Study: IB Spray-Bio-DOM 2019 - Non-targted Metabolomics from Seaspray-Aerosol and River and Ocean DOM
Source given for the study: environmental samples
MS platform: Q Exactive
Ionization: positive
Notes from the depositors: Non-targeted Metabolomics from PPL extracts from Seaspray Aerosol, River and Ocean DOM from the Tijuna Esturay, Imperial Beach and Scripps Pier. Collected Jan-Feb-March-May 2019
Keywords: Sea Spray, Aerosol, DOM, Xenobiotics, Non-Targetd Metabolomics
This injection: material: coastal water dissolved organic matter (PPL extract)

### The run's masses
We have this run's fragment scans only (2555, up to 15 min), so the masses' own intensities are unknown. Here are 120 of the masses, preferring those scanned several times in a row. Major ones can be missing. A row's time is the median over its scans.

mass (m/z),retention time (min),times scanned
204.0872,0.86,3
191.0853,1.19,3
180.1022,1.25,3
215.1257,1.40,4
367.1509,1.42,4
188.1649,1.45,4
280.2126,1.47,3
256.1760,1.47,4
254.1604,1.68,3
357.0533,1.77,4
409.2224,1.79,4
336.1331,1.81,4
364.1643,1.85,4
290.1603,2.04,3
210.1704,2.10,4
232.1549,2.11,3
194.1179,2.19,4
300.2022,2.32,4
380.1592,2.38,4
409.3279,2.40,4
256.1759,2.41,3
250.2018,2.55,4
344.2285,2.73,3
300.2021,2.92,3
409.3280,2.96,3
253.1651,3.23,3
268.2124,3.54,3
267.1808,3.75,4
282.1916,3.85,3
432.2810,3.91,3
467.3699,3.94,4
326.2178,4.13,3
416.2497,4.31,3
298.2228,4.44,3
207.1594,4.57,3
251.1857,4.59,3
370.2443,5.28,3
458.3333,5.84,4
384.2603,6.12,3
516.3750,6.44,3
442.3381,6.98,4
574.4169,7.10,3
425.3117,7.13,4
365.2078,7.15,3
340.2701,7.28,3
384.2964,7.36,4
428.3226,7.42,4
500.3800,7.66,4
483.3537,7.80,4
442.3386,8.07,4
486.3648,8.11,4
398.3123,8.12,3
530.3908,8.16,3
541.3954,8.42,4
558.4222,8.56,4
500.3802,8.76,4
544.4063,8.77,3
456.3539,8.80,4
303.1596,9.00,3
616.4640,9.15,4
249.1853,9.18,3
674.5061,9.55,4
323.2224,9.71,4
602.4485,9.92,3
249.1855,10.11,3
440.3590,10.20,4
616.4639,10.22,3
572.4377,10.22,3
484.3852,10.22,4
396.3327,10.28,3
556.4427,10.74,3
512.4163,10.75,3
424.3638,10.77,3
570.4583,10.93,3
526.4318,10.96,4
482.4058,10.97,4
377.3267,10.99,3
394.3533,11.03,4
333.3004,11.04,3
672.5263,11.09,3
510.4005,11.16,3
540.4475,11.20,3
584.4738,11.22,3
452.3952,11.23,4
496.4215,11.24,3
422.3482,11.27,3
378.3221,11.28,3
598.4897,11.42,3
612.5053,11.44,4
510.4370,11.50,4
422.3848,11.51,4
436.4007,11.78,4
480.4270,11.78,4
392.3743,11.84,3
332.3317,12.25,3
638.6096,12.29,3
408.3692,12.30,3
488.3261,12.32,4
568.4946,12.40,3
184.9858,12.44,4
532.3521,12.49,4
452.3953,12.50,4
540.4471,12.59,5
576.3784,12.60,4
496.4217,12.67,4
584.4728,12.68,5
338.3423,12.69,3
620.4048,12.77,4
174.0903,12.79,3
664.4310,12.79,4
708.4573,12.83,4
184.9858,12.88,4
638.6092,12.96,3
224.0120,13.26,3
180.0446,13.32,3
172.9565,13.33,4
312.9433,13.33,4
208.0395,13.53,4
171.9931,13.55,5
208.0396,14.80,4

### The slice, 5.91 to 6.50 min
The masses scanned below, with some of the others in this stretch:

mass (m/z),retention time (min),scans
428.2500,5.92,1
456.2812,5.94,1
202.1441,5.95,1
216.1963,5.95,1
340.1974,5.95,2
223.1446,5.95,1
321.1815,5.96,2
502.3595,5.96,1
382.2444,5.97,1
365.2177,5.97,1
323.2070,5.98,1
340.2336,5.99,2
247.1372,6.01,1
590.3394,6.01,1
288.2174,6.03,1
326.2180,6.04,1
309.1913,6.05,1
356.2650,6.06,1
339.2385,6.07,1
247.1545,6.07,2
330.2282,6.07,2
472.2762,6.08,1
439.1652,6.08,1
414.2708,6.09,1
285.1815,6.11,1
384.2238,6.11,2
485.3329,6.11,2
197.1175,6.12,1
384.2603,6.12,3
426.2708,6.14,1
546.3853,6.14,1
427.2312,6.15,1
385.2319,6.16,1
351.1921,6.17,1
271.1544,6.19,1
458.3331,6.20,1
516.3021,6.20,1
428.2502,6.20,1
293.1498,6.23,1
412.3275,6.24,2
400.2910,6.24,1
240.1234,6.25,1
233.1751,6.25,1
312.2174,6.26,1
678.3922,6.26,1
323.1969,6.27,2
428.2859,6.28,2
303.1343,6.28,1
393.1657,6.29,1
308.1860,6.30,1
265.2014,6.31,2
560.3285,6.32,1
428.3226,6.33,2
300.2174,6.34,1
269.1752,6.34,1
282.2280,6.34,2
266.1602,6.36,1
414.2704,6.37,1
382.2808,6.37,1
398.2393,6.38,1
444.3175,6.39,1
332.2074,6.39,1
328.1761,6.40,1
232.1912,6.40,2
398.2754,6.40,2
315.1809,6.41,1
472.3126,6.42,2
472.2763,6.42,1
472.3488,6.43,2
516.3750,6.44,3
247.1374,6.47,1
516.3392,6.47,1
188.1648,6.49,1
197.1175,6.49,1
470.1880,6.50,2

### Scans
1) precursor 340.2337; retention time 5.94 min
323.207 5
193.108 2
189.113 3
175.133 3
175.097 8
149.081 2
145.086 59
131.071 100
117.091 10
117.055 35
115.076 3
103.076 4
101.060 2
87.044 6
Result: Ion C15H34NO7+, likely [M+NH4]+ of C15H30O7; structure open.
Assigned peaks:
- m/z 323.207 C15H31O7+ (loss of NH3)
- m/z 175.097 C8H15O4+
- m/z 145.086 C7H13O3+
- m/z 131.071 C6H11O3+
- m/z 117.091 C6H13O2+
- m/z 117.055 C5H9O3+
- m/z 87.044 C4H7O2+

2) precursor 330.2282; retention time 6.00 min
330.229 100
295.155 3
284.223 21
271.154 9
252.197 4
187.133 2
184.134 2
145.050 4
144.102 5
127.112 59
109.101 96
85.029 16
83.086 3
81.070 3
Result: Ion C17H32NO5+, likely [M+H]+ of C17H31NO5; structure open.
Assigned peaks:
- m/z 330.229 C17H32NO5+ precursor
- m/z 284.223 C16H30NO3+ (loss of CH2O2)
- m/z 271.154 C14H23O5+ (loss of C3H9N)
- m/z 252.197 C15H26NO2+ (loss of C2H6O3)
- m/z 144.102 C7H14NO2+
- m/z 127.112 C8H15O+
- m/z 109.101 C8H13+
- m/z 85.029 C4H5O2+

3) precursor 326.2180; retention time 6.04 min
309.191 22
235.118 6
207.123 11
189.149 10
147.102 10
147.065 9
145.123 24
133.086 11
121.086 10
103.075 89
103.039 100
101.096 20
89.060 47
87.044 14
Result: Ion C14H32NO7+, likely [M+NH4]+ of C14H28O7; structure open.
Possible structures for C14H28O7 [M+NH4]+ (probability):
- 2-[2-[2-[2-(2-butoxyethoxy)ethoxy]ethoxy]ethoxy]acetic acid, CCCCOCCOCCOCCOCCOCC(=O)O: 0.46
- none of these: 0.54
Assigned peaks:
- m/z 309.191 C14H29O7+ (loss of NH3)
- m/z 207.123 C9H19O5+
- m/z 189.149 C10H21O3+
- m/z 147.102 C7H15O3+
- m/z 147.065 C6H11O4+
- m/z 145.123 C8H17O2+
- m/z 121.086 C5H13O3+
- m/z 103.075 C5H11O2+
- m/z 103.039 C4H7O3+
- m/z 101.096 C6H13O+
- m/z 89.060 C4H9O2+
- m/z 87.044 C4H7O2+

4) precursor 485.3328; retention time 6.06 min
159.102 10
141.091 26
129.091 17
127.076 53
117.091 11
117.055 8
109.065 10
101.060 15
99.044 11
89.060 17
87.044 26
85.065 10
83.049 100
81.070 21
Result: Ion C23H49O10+, likely [M+H]+ of C23H48O10; structure open.
Assigned peaks:
- m/z 159.102 C8H15O3+
- m/z 141.091 C8H13O2+
- m/z 129.091 C7H13O2+
- m/z 127.076 C7H11O2+
- m/z 117.091 C6H13O2+
- m/z 117.055 C5H9O3+
- m/z 109.065 C7H9O+
- m/z 101.060 C5H9O2+
- m/z 99.044 C5H7O2+
- m/z 89.060 C4H9O2+
- m/z 87.044 C4H7O2+
- m/z 85.065 C5H9O+
- m/z 83.049 C5H7O+
- m/z 81.070 C6H9+

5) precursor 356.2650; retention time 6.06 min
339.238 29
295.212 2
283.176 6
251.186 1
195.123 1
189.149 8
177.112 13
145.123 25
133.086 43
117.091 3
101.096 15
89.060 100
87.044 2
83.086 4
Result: Likely CCCCOCCOCCOCCOCCOCCOCCO (C16H34O7, [M+NH4]+). Likely class: Organooxygen compounds.
Possible structures for C16H34O7 [M+NH4]+ (probability):
- CCCCOCCOCCOCCOCCOCCOCCO: 0.70
- CC(C)COCCOCCOCCOCCOCCOCCO: 0.03
- none of these: 0.27
Assigned peaks:
- m/z 339.238 C16H35O7+ (loss of NH3)
- m/z 283.176 C12H27O7+ (piece *OCCOCCOCCOCCOCCOCCO)
- m/z 189.149 C10H21O3+ (piece *CCOCCOCCOCCCC)
- m/z 177.112 C8H17O4+ (piece *CCOCCOCCOCCO)
- m/z 145.123 C8H17O2+ (piece *CCOCCOCCCC)
- m/z 101.096 C6H13O+ (piece *CCOCCCC)
- m/z 89.060 C4H9O2+ (piece *CCOCCO)
- m/z 83.086 C6H11+

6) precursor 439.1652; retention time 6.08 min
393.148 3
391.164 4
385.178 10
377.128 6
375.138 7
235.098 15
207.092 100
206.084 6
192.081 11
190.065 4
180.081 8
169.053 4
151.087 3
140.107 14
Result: Tentatively CC(O)CCc1nc(Cl)c(CO)n1Cc1ccc(-c2ccccc2-c2nn[nH]n2)cc1 or a related isomer (C22H23ClN6O2, [M+H]+).
Possible structures for C22H23ClN6O2 [M+H]+ (probability):
- CC(O)CCc1nc(Cl)c(CO)n1Cc1ccc(-c2ccccc2-c2nn[nH]n2)cc1: 0.31
- CCCC(O)c1nc(Cl)c(CO)n1Cc1ccc(-c2ccccc2-c2nn[nH]n2)cc1: 0.06
- none of these: 0.63
Assigned peaks:
- m/z 385.178 C22H21N6O+
- m/z 377.128 C20H18ClN6+ (loss of C2H6O2)
- m/z 235.098 C14H11N4+
- m/z 207.092 C14H11N2+
- m/z 192.081 C14H10N+
- m/z 180.081 C13H10N+
- m/z 140.107 C8H14NO+

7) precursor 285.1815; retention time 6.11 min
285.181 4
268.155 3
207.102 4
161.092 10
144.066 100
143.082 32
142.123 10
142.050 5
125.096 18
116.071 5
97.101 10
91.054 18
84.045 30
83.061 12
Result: Ion C14H25N2O4+, likely [M+H]+ of C14H24N2O4; structure open.
Possible structures (probability):
- CCCCCC=CC(=O)NC(CCC(N)=O)C(=O)OC as [M+H]+ (in silico): 0.15
- CCCCCC(O)CC(=O)NC(CCC(N)=O)C(=O)OC as [M+H-H2O]+ (in silico): 0.05
- none of these: 0.80
Assigned peaks:
- m/z 285.181 C14H25N2O4+ precursor
- m/z 161.092 C6H13N2O3+
- m/z 144.066 C6H10NO3+
- m/z 143.082 C6H11N2O2+
- m/z 142.123 C8H16NO+
- m/z 142.050 C6H8NO3+
- m/z 125.096 C8H13O+
- m/z 116.071 C5H10NO2+
- m/z 97.101 C7H13+
- m/z 91.054 C7H7+
- m/z 84.045 C4H6NO+
- m/z 83.061 C4H7N2+

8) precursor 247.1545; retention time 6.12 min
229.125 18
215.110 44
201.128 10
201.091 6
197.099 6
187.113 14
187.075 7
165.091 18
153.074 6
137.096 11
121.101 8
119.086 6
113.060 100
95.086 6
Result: Ion C12H23O5+, likely [M+H]+ of C12H22O5; structure open.
Assigned peaks:
- m/z 165.091 C10H13O2+
- m/z 137.096 C9H13O+
- m/z 121.101 C9H13+
- m/z 119.086 C9H11+
- m/z 113.060 C6H9O2+
- m/z 95.086 C7H11+

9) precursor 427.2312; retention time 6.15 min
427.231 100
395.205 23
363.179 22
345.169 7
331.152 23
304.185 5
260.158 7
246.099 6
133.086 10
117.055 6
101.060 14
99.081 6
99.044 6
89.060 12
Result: Tentative composition C20H36NaO8+. The call may need more than this one scan.
Assigned peaks:
- m/z 427.231 C20H36NaO8+ precursor
- m/z 395.205 C19H32NaO7+ (loss of CH4O)
- m/z 117.055 C5H9O3+
- m/z 101.060 C5H9O2+
- m/z 99.081 C6H11O+
- m/z 99.044 C5H7O2+
- m/z 89.060 C4H9O2+

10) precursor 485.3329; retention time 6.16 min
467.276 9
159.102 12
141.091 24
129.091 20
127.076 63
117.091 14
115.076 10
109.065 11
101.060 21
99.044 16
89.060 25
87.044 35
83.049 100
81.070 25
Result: Ion C23H49O10+, likely [M+H]+ of C23H48O10; structure open. Likely class: Organooxygen compounds.
Assigned peaks:
- m/z 159.102 C8H15O3+
- m/z 141.091 C8H13O2+
- m/z 129.091 C7H13O2+
- m/z 127.076 C7H11O2+
- m/z 117.091 C6H13O2+
- m/z 115.076 C6H11O2+
- m/z 109.065 C7H9O+
- m/z 101.060 C5H9O2+
- m/z 99.044 C5H7O2+
- m/z 89.060 C4H9O2+
- m/z 87.044 C4H7O2+
- m/z 83.049 C5H7O+
- m/z 81.070 C6H9+

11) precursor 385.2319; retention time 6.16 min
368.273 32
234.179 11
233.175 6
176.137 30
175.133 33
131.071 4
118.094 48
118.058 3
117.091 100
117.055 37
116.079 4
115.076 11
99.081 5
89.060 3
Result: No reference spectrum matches. No confident formula. Low-mass fragments fit 117.091 C6H13O2+, 117.055 C5H9O3+, 115.076 C6H11O2+.

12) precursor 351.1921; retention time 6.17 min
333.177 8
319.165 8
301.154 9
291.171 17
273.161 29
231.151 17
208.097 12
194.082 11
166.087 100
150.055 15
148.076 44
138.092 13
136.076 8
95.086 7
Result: Tentative composition C18H27N2O5+.
Assigned peaks:
- m/z 319.165 C17H23N2O4+ (loss of CH4O)
- m/z 291.171 C16H23N2O3+ (loss of C2H4O2)
- m/z 273.161 C16H21N2O2+ (loss of C2H6O3)
- m/z 231.151 C14H19N2O+
- m/z 208.097 C11H14NO3+
- m/z 194.082 C10H12NO3+
- m/z 166.087 C9H12NO2+
- m/z 150.055 C8H8NO2+
- m/z 148.076 C9H10NO+
- m/z 138.092 C8H12NO+
- m/z 136.076 C8H10NO+
- m/z 95.086 C7H11+

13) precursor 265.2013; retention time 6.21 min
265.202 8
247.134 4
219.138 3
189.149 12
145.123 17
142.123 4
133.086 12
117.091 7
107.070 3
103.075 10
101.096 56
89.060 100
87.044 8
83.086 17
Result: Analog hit: Tetraethyleneglycol monobutyl ether | CCCCOCCOCCOCCOCCO | [M+H]+ | delta +14.0157 | +CH2. Formula C13H28O5, [M+H]+. The scaffold is a hypothesis.
Assigned peaks:
- m/z 265.202 C13H29O5+ precursor
- m/z 145.123 C8H17O2+
- m/z 117.091 C6H13O2+
- m/z 107.070 C4H11O3+
- m/z 103.075 C5H11O2+
- m/z 101.096 C6H13O+
- m/z 89.060 C4H9O2+
- m/z 87.044 C4H7O2+
- m/z 83.086 C6H11+

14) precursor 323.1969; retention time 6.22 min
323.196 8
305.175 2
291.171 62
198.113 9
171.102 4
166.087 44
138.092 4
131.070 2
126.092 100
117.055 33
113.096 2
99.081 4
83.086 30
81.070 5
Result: Ion C17H27N2O4+, likely [M+H]+ of C17H26N2O4; structure open.
Assigned peaks:
- m/z 323.196 C17H27N2O4+ precursor
- m/z 291.171 C16H23N2O3+ (loss of CH4O)
- m/z 198.113 C10H16NO3+
- m/z 171.102 C9H15O3+
- m/z 166.087 C9H12NO2+
- m/z 126.092 C7H12NO+
- m/z 117.055 C5H9O3+
- m/z 99.081 C6H11O+
- m/z 83.086 C6H11+
- m/z 81.070 C6H9+

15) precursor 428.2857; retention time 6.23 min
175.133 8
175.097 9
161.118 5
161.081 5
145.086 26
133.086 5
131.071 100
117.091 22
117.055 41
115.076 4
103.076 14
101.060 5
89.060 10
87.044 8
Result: Ion C19H42NO9+, likely [M+NH4]+ of C19H38O9; structure open.
Possible structures for C19H38O9 [M+NH4]+ (probability):
- COC(=O)CCOCCOCCOCCOCCOCCOCCOC(C)C: 0.18
- CCOCCOCCOCCOCCOCCOCCOCCC(=O)OCC: 0.14
- none of these: 0.68
Assigned peaks:
- m/z 175.133 C9H19O3+
- m/z 175.097 C8H15O4+
- m/z 161.118 C8H17O3+
- m/z 161.081 C7H13O4+
- m/z 145.086 C7H13O3+
- m/z 131.071 C6H11O3+
- m/z 117.091 C6H13O2+
- m/z 117.055 C5H9O3+
- m/z 103.076 C5H11O2+
- m/z 101.060 C5H9O2+
- m/z 89.060 C4H9O2+
- m/z 87.044 C4H7O2+

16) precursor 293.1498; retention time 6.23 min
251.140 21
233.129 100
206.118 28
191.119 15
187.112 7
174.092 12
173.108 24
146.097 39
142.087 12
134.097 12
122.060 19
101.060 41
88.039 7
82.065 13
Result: Tentative composition C15H21N2O4+.
Assigned peaks:
- m/z 251.140 C13H19N2O3+ (loss of C2H2O)
- m/z 233.129 C13H17N2O2+ (loss of C2H4O2)
- m/z 206.118 C12H16NO2+ (loss of C3H5NO2)
- m/z 191.119 C11H15N2O+
- m/z 187.112 C13H15O+
- m/z 174.092 C11H12NO+
- m/z 173.108 C11H13N2+
- m/z 146.097 C10H12N+
- m/z 142.087 C7H12NO2+
- m/z 134.097 C9H12N+
- m/z 122.060 C7H8NO+
- m/z 101.060 C5H9O2+
- m/z 88.039 C3H6NO2+
- m/z 82.065 C5H8N+

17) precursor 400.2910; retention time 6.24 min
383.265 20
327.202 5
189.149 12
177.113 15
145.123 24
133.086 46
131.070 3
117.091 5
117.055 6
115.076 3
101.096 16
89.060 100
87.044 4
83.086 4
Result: Likely CCCCOCCOCCOCCOCCOCCOCCOCCO (C18H38O8, [M+NH4]+). Likely class: Organooxygen compounds.
Possible structures for C18H38O8 [M+NH4]+ (probability):
- CCCCOCCOCCOCCOCCOCCOCCOCCO: 0.71
- none of these: 0.29
Assigned peaks:
- m/z 383.265 C18H39O8+ (loss of NH3)
- m/z 327.202 C14H31O8+ (piece *OCCOCCOCCOCCOCCOCCOCCO)
- m/z 189.149 C10H21O3+ (piece *CCOCCOCCOCCCC)
- m/z 177.113 C8H17O4+ (piece *CCOCCOCCOCCO)
- m/z 145.123 C8H17O2+ (piece *CCOCCOCCCC)
- m/z 117.091 C6H13O2+ (piece *OCCOCCCC)
- m/z 117.055 C5H9O3+
- m/z 101.096 C6H13O+ (piece *CCOCCCC)
- m/z 89.060 C4H9O2+ (piece *CCOCCO)
- m/z 83.086 C6H11+

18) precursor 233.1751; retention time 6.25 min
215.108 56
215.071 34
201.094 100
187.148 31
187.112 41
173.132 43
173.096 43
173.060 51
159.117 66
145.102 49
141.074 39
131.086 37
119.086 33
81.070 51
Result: The ion is C12H25O4+. A better scan would help confirm this.

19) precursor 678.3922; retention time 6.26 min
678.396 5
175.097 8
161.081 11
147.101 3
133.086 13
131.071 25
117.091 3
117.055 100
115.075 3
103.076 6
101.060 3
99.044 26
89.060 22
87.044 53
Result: Tentatively COC(=O)CCOCCOCCOCCOCCOCCOCCOCCOCCOCCOCCOCCOCC(=O)OC or a related isomer (C29H56O16, [M+NH4]+). Likely class: Carboxylic acids and derivatives.
Possible structures for C29H56O16 [M+NH4]+ (probability):
- COC(=O)CCOCCOCCOCCOCCOCCOCCOCCOCCOCCOCCOCCOCC(=O)OC: 0.37
- COC(=O)CCOCCOCCOCCOCCOCCOCCOCCOCCOCCOCCOCCOCCC(=O)O: 0.25
- CC(=O)OCCOCCOCCOCCOCCOCCOCCOCCOCCOCCOCCOCCOCCC(=O)O: 0.07
- COC(=O)COCCOCCOCCOCCOCCOCCOCCOCCOCCOCCOCCOCCOC(C)=O: 0.04
- none of these: 0.27
Assigned peaks:
- m/z 678.396 C29H60NO16+ precursor
- m/z 175.097 C8H15O4+
- m/z 161.081 C7H13O4+
- m/z 131.071 C6H11O3+
- m/z 117.055 C5H9O3+
- m/z 103.076 C5H11O2+
- m/z 99.044 C5H7O2+
- m/z 89.060 C4H9O2+
- m/z 87.044 C4H7O2+

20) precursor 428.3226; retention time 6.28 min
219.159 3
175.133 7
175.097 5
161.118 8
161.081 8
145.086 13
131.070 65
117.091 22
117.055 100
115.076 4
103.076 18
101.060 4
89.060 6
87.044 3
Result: Ion C20H46NO8+, likely [M+NH4]+ of C20H42O8; structure open.
Assigned peaks:
- m/z 175.133 C9H19O3+
- m/z 175.097 C8H15O4+
- m/z 161.118 C8H17O3+
- m/z 161.081 C7H13O4+
- m/z 145.086 C7H13O3+
- m/z 131.070 C6H11O3+
- m/z 117.091 C6H13O2+
- m/z 117.055 C5H9O3+
- m/z 103.076 C5H11O2+
- m/z 101.060 C5H9O2+
- m/z 89.060 C4H9O2+

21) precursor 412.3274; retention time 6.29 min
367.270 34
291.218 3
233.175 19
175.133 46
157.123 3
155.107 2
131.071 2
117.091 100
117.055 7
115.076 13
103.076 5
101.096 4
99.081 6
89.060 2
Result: Tentative composition C20H46NO7+.
Possible structures for C20H42O7 [M+NH4]+ (probability):
- CCOCC(C)OCC(C)OCC(C)OCC(C)OCC(C)OCC(C)O: 0.32
- CCOC(C)COC(C)COC(C)COC(C)COC(C)COC(C)CO: 0.15
- none of these: 0.53
Assigned peaks:
- m/z 367.270 C18H39O7+ (loss of C2H7N)
- m/z 175.133 C9H19O3+
- m/z 117.091 C6H13O2+
- m/z 117.055 C5H9O3+
- m/z 115.076 C6H11O2+
- m/z 103.076 C5H11O2+
- m/z 99.081 C6H11O+

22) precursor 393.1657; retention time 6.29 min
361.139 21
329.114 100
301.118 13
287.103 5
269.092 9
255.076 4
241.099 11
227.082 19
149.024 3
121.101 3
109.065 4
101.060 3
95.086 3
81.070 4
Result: Ion C19H25N2O7+, likely [M+H]+ of C19H24N2O7; structure open.
Assigned peaks:
- m/z 361.139 C18H21N2O6+ (loss of CH4O)
- m/z 329.114 C17H17N2O5+
- m/z 301.118 C16H17N2O4+ (loss of C3H8O3)
- m/z 287.103 C15H15N2O4+
- m/z 227.082 C13H11N2O2+

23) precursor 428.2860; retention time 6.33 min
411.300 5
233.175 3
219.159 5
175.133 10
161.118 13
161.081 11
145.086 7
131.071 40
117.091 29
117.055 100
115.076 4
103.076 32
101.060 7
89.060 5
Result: Ion C19H42NO9+, likely [M+NH4]+ of C19H38O9; structure open. Likely class: Carboxylic acids and derivatives.
Assigned peaks:
- m/z 219.159 C11H23O4+
- m/z 175.133 C9H19O3+
- m/z 161.118 C8H17O3+
- m/z 161.081 C7H13O4+
- m/z 145.086 C7H13O3+
- m/z 131.071 C6H11O3+
- m/z 117.091 C6H13O2+
- m/z 117.055 C5H9O3+
- m/z 115.076 C6H11O2+
- m/z 103.076 C5H11O2+
- m/z 101.060 C5H9O2+
- m/z 89.060 C4H9O2+

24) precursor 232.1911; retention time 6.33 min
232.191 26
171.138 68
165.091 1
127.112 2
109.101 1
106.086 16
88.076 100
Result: The ion is C12H26NO3+. Likely class: Fatty Acyls.
Assigned peaks:
- m/z 232.191 C12H26NO3+ precursor
- m/z 171.138 C10H19O2+ (loss of C2H7NO)
- m/z 106.086 C4H12NO2+
- m/z 88.076 C4H10NO+

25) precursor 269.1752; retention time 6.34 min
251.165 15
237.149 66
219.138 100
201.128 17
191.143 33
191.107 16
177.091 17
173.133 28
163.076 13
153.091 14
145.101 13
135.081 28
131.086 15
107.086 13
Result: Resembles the [M+H]+ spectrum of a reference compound (CC(C(=O)O)=C1CCC2(C)CCC(=O)C(C)C2C1=O, m/z 265.1434); the precursor differs by +H4. So [M+H]+ of C15H24O4. The scaffold is a hypothesis.
Assigned peaks:
- m/z 251.165 C15H23O3+ (loss of H2O)
- m/z 237.149 C14H21O3+ (loss of CH4O)
- m/z 219.138 C14H19O2+
- m/z 201.128 C14H17O+
- m/z 191.143 C13H19O+ (loss of C2H6O3)
- m/z 191.107 C12H15O2+
- m/z 173.133 C13H17+
- m/z 145.101 C11H13+
- m/z 135.081 C9H11O+
- m/z 131.086 C10H11+
- m/z 107.086 C8H11+

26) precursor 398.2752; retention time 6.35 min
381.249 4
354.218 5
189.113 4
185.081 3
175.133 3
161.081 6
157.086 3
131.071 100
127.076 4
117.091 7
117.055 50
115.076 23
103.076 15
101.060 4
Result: Ion C18H40NO8+, likely [M+NH4]+ of C18H36O8; structure open.
Assigned peaks:
- m/z 189.113 C9H17O4+
- m/z 161.081 C7H13O4+
- m/z 131.071 C6H11O3+
- m/z 117.091 C6H13O2+
- m/z 117.055 C5H9O3+
- m/z 115.076 C6H11O2+
- m/z 103.076 C5H11O2+
- m/z 101.060 C5H9O2+

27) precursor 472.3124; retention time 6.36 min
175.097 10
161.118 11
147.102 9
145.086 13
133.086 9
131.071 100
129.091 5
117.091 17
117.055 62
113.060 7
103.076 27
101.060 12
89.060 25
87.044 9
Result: Ion C21H46NO10+, likely [M+NH4]+ of C21H42O10; structure open.
Possible structures for C21H42O10 [M+NH4]+ (probability):
- COC(=O)CCOCCOCCOCCOCCOCCOCCOCCOC(C)C: 0.25
- CCOCCOCCOCCOCCOCCOCCOCCOCCC(=O)OCC: 0.12
- CCCOCCOCCOCCOCCOCCOCCOCCOCCC(=O)OC: 0.03
- none of these: 0.60
Assigned peaks:
- m/z 175.097 C8H15O4+
- m/z 161.118 C8H17O3+
- m/z 147.102 C7H15O3+
- m/z 145.086 C7H13O3+
- m/z 131.071 C6H11O3+
- m/z 129.091 C7H13O2+
- m/z 117.091 C6H13O2+
- m/z 117.055 C5H9O3+
- m/z 113.060 C6H9O2+
- m/z 103.076 C5H11O2+
- m/z 101.060 C5H9O2+
- m/z 89.060 C4H9O2+
- m/z 87.044 C4H7O2+

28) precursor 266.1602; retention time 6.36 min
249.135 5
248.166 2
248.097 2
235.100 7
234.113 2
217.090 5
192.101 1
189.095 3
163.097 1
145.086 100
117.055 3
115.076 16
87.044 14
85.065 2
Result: Ion C11H24NO6+, likely [M+NH4]+ of C11H20O6; structure open.
Assigned peaks:
- m/z 249.135 C11H21O6+ (loss of NH3)
- m/z 145.086 C7H13O3+
- m/z 115.076 C6H11O2+
- m/z 87.044 C4H7O2+

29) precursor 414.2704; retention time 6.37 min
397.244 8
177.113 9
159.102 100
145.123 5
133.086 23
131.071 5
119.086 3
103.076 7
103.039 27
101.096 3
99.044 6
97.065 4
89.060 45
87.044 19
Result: Ion C18H40NO9+, likely [M+NH4]+ of C18H36O9; structure open. Likely class: Carboxylic acids and derivatives.
Possible structures for C18H36O9 [M+NH4]+ (probability):
- CCCCOC(=O)COCCOCCOCCOCCOCCOCCO: 0.34
- C=COCCOCCOCCOCCOCCOCCOCCOCCO: 0.04
- none of these: 0.62
Assigned peaks:
- m/z 397.244 C18H37O9+ (loss of NH3)
- m/z 177.113 C8H17O4+
- m/z 159.102 C8H15O3+
- m/z 145.123 C8H17O2+
- m/z 131.071 C6H11O3+
- m/z 103.076 C5H11O2+
- m/z 103.039 C4H7O3+
- m/z 99.044 C5H7O2+
- m/z 97.065 C6H9O+
- m/z 89.060 C4H9O2+
- m/z 87.044 C4H7O2+

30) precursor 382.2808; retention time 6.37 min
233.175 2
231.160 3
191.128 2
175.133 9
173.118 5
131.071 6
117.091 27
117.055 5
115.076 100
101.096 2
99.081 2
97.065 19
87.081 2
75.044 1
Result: Ion C18H40NO7+, likely [M+NH4]+ of C18H36O7; structure open. Likely class: Organooxygen compounds.
Possible structures for C18H36O7 [M+NH4]+ (probability):
- CC(O)COC(C)COC(C)COC(C)COC(C)COCC1CO1 (in silico): 0.07
- CC(O)COC(C)COCC(C)OCC(C)OCC1COC(C)(C)O1: 0.04
- CC(=O)COCC(C)OCC(C)OCC(C)OCC(C)OCC(C)O (in silico): 0.03
- none of these: 0.86
Assigned peaks:
- m/z 175.133 C9H19O3+
- m/z 173.118 C9H17O3+
- m/z 131.071 C6H11O3+
- m/z 117.091 C6H13O2+
- m/z 117.055 C5H9O3+
- m/z 115.076 C6H11O2+
- m/z 97.065 C6H9O+

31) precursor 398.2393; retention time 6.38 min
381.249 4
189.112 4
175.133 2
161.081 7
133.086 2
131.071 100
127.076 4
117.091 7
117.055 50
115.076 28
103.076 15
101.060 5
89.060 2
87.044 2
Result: Ion C17H36NO9+, likely [M+NH4]+ of C17H32O9; structure open.
Assigned peaks:
- m/z 189.112 C9H17O4+
- m/z 161.081 C7H13O4+
- m/z 131.071 C6H11O3+
- m/z 127.076 C7H11O2+
- m/z 117.091 C6H13O2+
- m/z 117.055 C5H9O3+
- m/z 115.076 C6H11O2+
- m/z 103.076 C5H11O2+
- m/z 101.060 C5H9O2+

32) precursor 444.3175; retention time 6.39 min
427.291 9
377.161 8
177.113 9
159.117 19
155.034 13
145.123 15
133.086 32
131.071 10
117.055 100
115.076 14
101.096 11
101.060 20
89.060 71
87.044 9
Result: Ion C20H46NO9+, likely [M+NH4]+ of C20H42O9; structure open. Likely class: Organooxygen compounds.
Assigned peaks:
- m/z 427.291 C20H43O9+ (loss of NH3)
- m/z 177.113 C8H17O4+
- m/z 159.117 C12H15+
- m/z 155.034 C7H7O4+
- m/z 145.123 C8H17O2+
- m/z 131.071 C6H11O3+
- m/z 117.055 C5H9O3+
- m/z 115.076 C6H11O2+
- m/z 101.096 C6H13O+
- m/z 101.060 C5H9O2+
- m/z 89.060 C4H9O2+
- m/z 87.044 C4H7O2+

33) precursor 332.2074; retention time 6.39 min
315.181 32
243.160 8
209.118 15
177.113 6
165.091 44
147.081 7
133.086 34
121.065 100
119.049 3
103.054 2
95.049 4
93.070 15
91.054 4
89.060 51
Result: Likely 2-[2-[2-[2-(2-phenoxyethoxy)ethoxy]ethoxy]ethoxy]ethanol, OCCOCCOCCOCCOCCOc1ccccc1 (C16H26O6, [M+NH4]+).
Possible structures for C16H26O6 [M+NH4]+ (probability):
- 2-[2-[2-[2-(2-phenoxyethoxy)ethoxy]ethoxy]ethoxy]ethanol, OCCOCCOCCOCCOCCOc1ccccc1: 0.76
- none of these: 0.24
Assigned peaks:
- m/z 315.181 C16H27O6+ (loss of NH3)
- m/z 243.160 C13H23O4+ (loss of C3H7NO2)
- m/z 177.113 C8H17O4+ (piece *CCOCCOCCOCCO)
- m/z 165.091 C10H13O2+ (piece *CCOCCOc1ccccc1)
- m/z 147.081 C10H11O+
- m/z 121.065 C8H9O+ (piece *CCOc1ccccc1)
- m/z 93.070 C7H9+
- m/z 91.054 C7H7+
- m/z 89.060 C4H9O2+ (piece *CCOCCO)

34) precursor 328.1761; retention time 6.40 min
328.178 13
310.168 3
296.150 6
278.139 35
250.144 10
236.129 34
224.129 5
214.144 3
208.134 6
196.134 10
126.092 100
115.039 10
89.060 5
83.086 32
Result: The ion is C16H26NO6+.
Assigned peaks:
- m/z 328.178 C16H26NO6+ precursor
- m/z 296.150 C15H22NO5+ (loss of CH4O)
- m/z 278.139 C15H20NO4+
- m/z 250.144 C14H20NO3+ (loss of C2H6O3)
- m/z 236.129 C13H18NO3+ (loss of C3H8O3)
- m/z 224.129 C12H18NO3+
- m/z 208.134 C12H18NO2+
- m/z 196.134 C11H18NO2+
- m/z 126.092 C7H12NO+
- m/z 115.039 C5H7O3+
- m/z 89.060 C4H9O2+
- m/z 83.086 C6H11+

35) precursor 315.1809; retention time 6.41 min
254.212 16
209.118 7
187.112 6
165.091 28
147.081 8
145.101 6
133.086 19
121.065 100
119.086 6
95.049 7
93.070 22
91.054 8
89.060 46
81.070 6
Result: Elutes with scan 33, and together they fit one molecule, C16H26O6, as [M+NH4]+ there and [M+H]+ here. Tentatively 2-[2-[2-[2-(2-phenoxyethoxy)ethoxy]ethoxy]ethoxy]ethanol, OCCOCCOCCOCCOCCOc1ccccc1 (C16H26O6, [M+H]+). Likely class: Phenol ethers.
Possible structures for C16H26O6 [M+H]+ (probability):
- 2-[2-[2-[2-(2-phenoxyethoxy)ethoxy]ethoxy]ethoxy]ethanol, OCCOCCOCCOCCOCCOc1ccccc1: 0.68
- none of these: 0.32
Assigned peaks:
- m/z 209.118 C12H17O3+
- m/z 187.112 C13H15O+
- m/z 165.091 C10H13O2+
- m/z 147.081 C10H11O+
- m/z 145.101 C11H13+
- m/z 121.065 C8H9O+
- m/z 119.086 C9H11+
- m/z 95.049 C6H7O+
- m/z 93.070 C7H9+
- m/z 91.054 C7H7+
- m/z 89.060 C4H9O2+
- m/z 81.070 C6H9+

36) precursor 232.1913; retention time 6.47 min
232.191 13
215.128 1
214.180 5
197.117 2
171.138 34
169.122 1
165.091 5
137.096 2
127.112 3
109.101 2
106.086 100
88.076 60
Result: Likely N,N-bis(2-hydroxyethyl)octanamide, CCCCCCCC(=O)N(CCO)CCO (C12H25NO3, [M+H]+). Likely class: Fatty Acyls.
Possible structures for C12H25NO3 [M+H]+ (probability):
- N,N-bis(2-hydroxyethyl)octanamide, CCCCCCCC(=O)N(CCO)CCO: 0.78
- none of these: 0.22
Assigned peaks:
- m/z 232.191 C12H26NO3+ precursor
- m/z 214.180 C12H24NO2+ (loss of H2O)
- m/z 171.138 C10H19O2+ (loss of C2H7NO)
- m/z 106.086 C4H12NO2+ (piece *N(CCO)CCO)
- m/z 88.076 C4H10NO+

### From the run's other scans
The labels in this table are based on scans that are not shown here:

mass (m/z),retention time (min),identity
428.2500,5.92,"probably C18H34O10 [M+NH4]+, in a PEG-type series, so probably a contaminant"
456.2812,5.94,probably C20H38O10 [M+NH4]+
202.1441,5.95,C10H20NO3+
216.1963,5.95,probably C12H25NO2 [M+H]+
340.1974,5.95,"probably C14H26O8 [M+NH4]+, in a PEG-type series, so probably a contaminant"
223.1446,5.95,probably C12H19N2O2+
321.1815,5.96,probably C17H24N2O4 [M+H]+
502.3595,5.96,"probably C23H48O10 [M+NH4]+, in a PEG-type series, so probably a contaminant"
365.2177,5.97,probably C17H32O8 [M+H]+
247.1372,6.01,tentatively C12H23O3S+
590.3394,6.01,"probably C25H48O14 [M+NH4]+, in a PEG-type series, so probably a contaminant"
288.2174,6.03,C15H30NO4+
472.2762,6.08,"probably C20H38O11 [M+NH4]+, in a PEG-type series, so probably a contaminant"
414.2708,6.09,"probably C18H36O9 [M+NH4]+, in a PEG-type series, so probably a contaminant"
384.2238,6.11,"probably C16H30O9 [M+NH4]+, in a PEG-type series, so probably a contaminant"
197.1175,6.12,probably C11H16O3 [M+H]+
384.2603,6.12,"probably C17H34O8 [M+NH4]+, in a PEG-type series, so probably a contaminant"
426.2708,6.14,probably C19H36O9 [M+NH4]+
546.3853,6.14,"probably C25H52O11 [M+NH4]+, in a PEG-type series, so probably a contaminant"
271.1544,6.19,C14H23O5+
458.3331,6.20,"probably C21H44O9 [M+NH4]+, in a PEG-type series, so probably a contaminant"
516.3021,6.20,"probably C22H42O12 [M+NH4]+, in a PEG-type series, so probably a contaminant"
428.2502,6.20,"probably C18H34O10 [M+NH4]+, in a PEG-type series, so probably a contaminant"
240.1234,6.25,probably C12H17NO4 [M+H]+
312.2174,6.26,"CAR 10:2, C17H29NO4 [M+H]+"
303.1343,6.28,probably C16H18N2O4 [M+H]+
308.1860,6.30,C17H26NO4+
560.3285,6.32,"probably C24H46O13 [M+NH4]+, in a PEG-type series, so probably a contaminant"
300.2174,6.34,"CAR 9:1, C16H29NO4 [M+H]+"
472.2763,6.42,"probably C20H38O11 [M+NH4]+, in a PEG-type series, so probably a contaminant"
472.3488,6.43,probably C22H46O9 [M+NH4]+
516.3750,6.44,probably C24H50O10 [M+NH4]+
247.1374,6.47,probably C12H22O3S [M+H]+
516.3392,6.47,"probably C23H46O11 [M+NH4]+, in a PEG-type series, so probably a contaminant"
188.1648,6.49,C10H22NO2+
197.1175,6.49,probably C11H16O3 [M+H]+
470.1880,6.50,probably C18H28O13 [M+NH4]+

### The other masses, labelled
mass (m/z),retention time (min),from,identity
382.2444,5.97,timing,probably [M+NH4]+ of the molecule that gives 365.2177 (C17H32O8)
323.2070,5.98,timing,"probably [M+H]+ of the molecule that gives 340.2336 (C15H30O7), in a PEG-type series, so probably a contaminant"
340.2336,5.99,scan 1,"probably C15H30O7 [M+NH4]+, in a PEG-type series, so probably a contaminant"
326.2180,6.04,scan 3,"probably C14H28O7 [M+NH4]+, in a PEG-type series, so probably a contaminant"
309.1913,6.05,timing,"probably [M+H]+ of the molecule that gives 326.2180 (C14H28O7), in a PEG-type series, so probably a contaminant"
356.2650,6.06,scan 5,"likely CCCCOCCOCCOCCOCCOCCOCCO, C16H34O7 [M+NH4]+, usually a lab contaminant"
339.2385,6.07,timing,"probably [M+H]+ of the molecule that gives 356.2650 (likely CCCCOCCOCCOCCOCCOCCOCCO), usually a lab contaminant"
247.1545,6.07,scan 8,probably C12H22O5 [M+H]+
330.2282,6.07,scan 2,probably C17H31NO5 [M+H]+
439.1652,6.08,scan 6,"tentatively CC(O)CCc1nc(Cl)c(CO)n1Cc1ccc(-c2ccccc2-c2nn[nH]n2)cc1 or an isomer, C22H23ClN6O2 [M+H]+"
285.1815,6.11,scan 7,probably C14H24N2O4 [M+H]+
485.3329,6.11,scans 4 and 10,probably C23H48O10 [M+H]+
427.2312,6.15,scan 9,tentatively C20H36NaO8+
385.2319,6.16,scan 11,unassigned
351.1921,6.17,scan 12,tentatively C18H27N2O5+
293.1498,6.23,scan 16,tentatively C15H21N2O4+
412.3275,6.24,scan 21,tentatively C20H46NO7+
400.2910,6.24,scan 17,"likely CCCCOCCOCCOCCOCCOCCOCCOCCO, C18H38O8 [M+NH4]+, usually a lab contaminant"
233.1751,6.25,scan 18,probably C12H25O4+
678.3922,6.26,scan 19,"tentatively COC(=O)CCOCCOCCOCCOCCOCCOCCOCCOCCOCCOCCOCCOCC(=O)OC or an isomer, C29H56O16 [M+NH4]+, usually a lab contaminant"
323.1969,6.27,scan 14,probably C17H26N2O4 [M+H]+
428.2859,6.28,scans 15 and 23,"probably C19H38O9 [M+NH4]+, in a PEG-type series, so probably a contaminant"
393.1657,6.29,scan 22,probably C19H24N2O7 [M+H]+
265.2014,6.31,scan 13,probably C13H28O5 [M+H]+
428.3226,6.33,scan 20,probably C20H42O8 [M+NH4]+
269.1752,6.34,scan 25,probably C15H24O4 [M+H]+
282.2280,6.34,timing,probably [M+NH4]+ of the molecule that gives 265.2014 (C13H28O5)
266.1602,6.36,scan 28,probably C11H20O6 [M+NH4]+
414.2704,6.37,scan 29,"probably C18H36O9 [M+NH4]+, in a PEG-type series, so probably a contaminant"
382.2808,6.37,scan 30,probably C18H36O7 [M+NH4]+
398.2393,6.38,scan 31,probably C17H32O9 [M+NH4]+
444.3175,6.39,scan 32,"probably C20H42O9 [M+NH4]+, in a PEG-type series, so probably a contaminant"
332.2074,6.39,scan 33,"likely 2-[2-[2-[2-(2-phenoxyethoxy)ethoxy]ethoxy]ethoxy]ethanol, C16H26O6 [M+NH4]+, usually a lab contaminant"
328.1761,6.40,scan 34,C16H26NO6+
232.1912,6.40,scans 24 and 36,"likely N,N-bis(2-hydroxyethyl)octanamide, C12H25NO3 [M+H]+, usually a lab contaminant"
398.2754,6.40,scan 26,probably C18H36O8 [M+NH4]+
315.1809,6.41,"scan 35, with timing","probably [M+H]+ of the molecule that gives 332.2074 (C16H26O6), usually a lab contaminant"
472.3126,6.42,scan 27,"probably C21H42O10 [M+NH4]+, in a PEG-type series, so probably a contaminant"

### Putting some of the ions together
- At 5.97 min, 2 masses probably come from one molecule, C17H32O8: 365.2177 [M+H]+ and 382.2444 [M+NH4]+.
- At 5.99 min, 2 masses probably come from one molecule, C15H30O7, in a PEG-type series, so probably a contaminant: 340.2336 [M+NH4]+ and 323.2070 [M+H]+.
- At 6.04 min, 2 masses probably come from one molecule, C14H28O7, in a PEG-type series, so probably a contaminant: 326.2180 [M+NH4]+ and 309.1913 [M+H]+.
- At 6.06 min, 2 masses probably come from one molecule, likely CCCCOCCOCCOCCOCCOCCOCCO (C16H34O7), usually a lab contaminant: 356.2650 [M+NH4]+ and 339.2385 [M+H]+.
- At 6.31 min, 2 masses probably come from one molecule, C13H28O5: 265.2014 [M+H]+ and 282.2280 [M+NH4]+.
- At 6.39 min, 2 masses probably come from one molecule, likely 2-[2-[2-[2-(2-phenoxyethoxy)ethoxy]ethoxy]ethoxy]ethanol (C16H26O6), usually a lab contaminant: 332.2074 [M+NH4]+ and 315.1809 [M+H]+.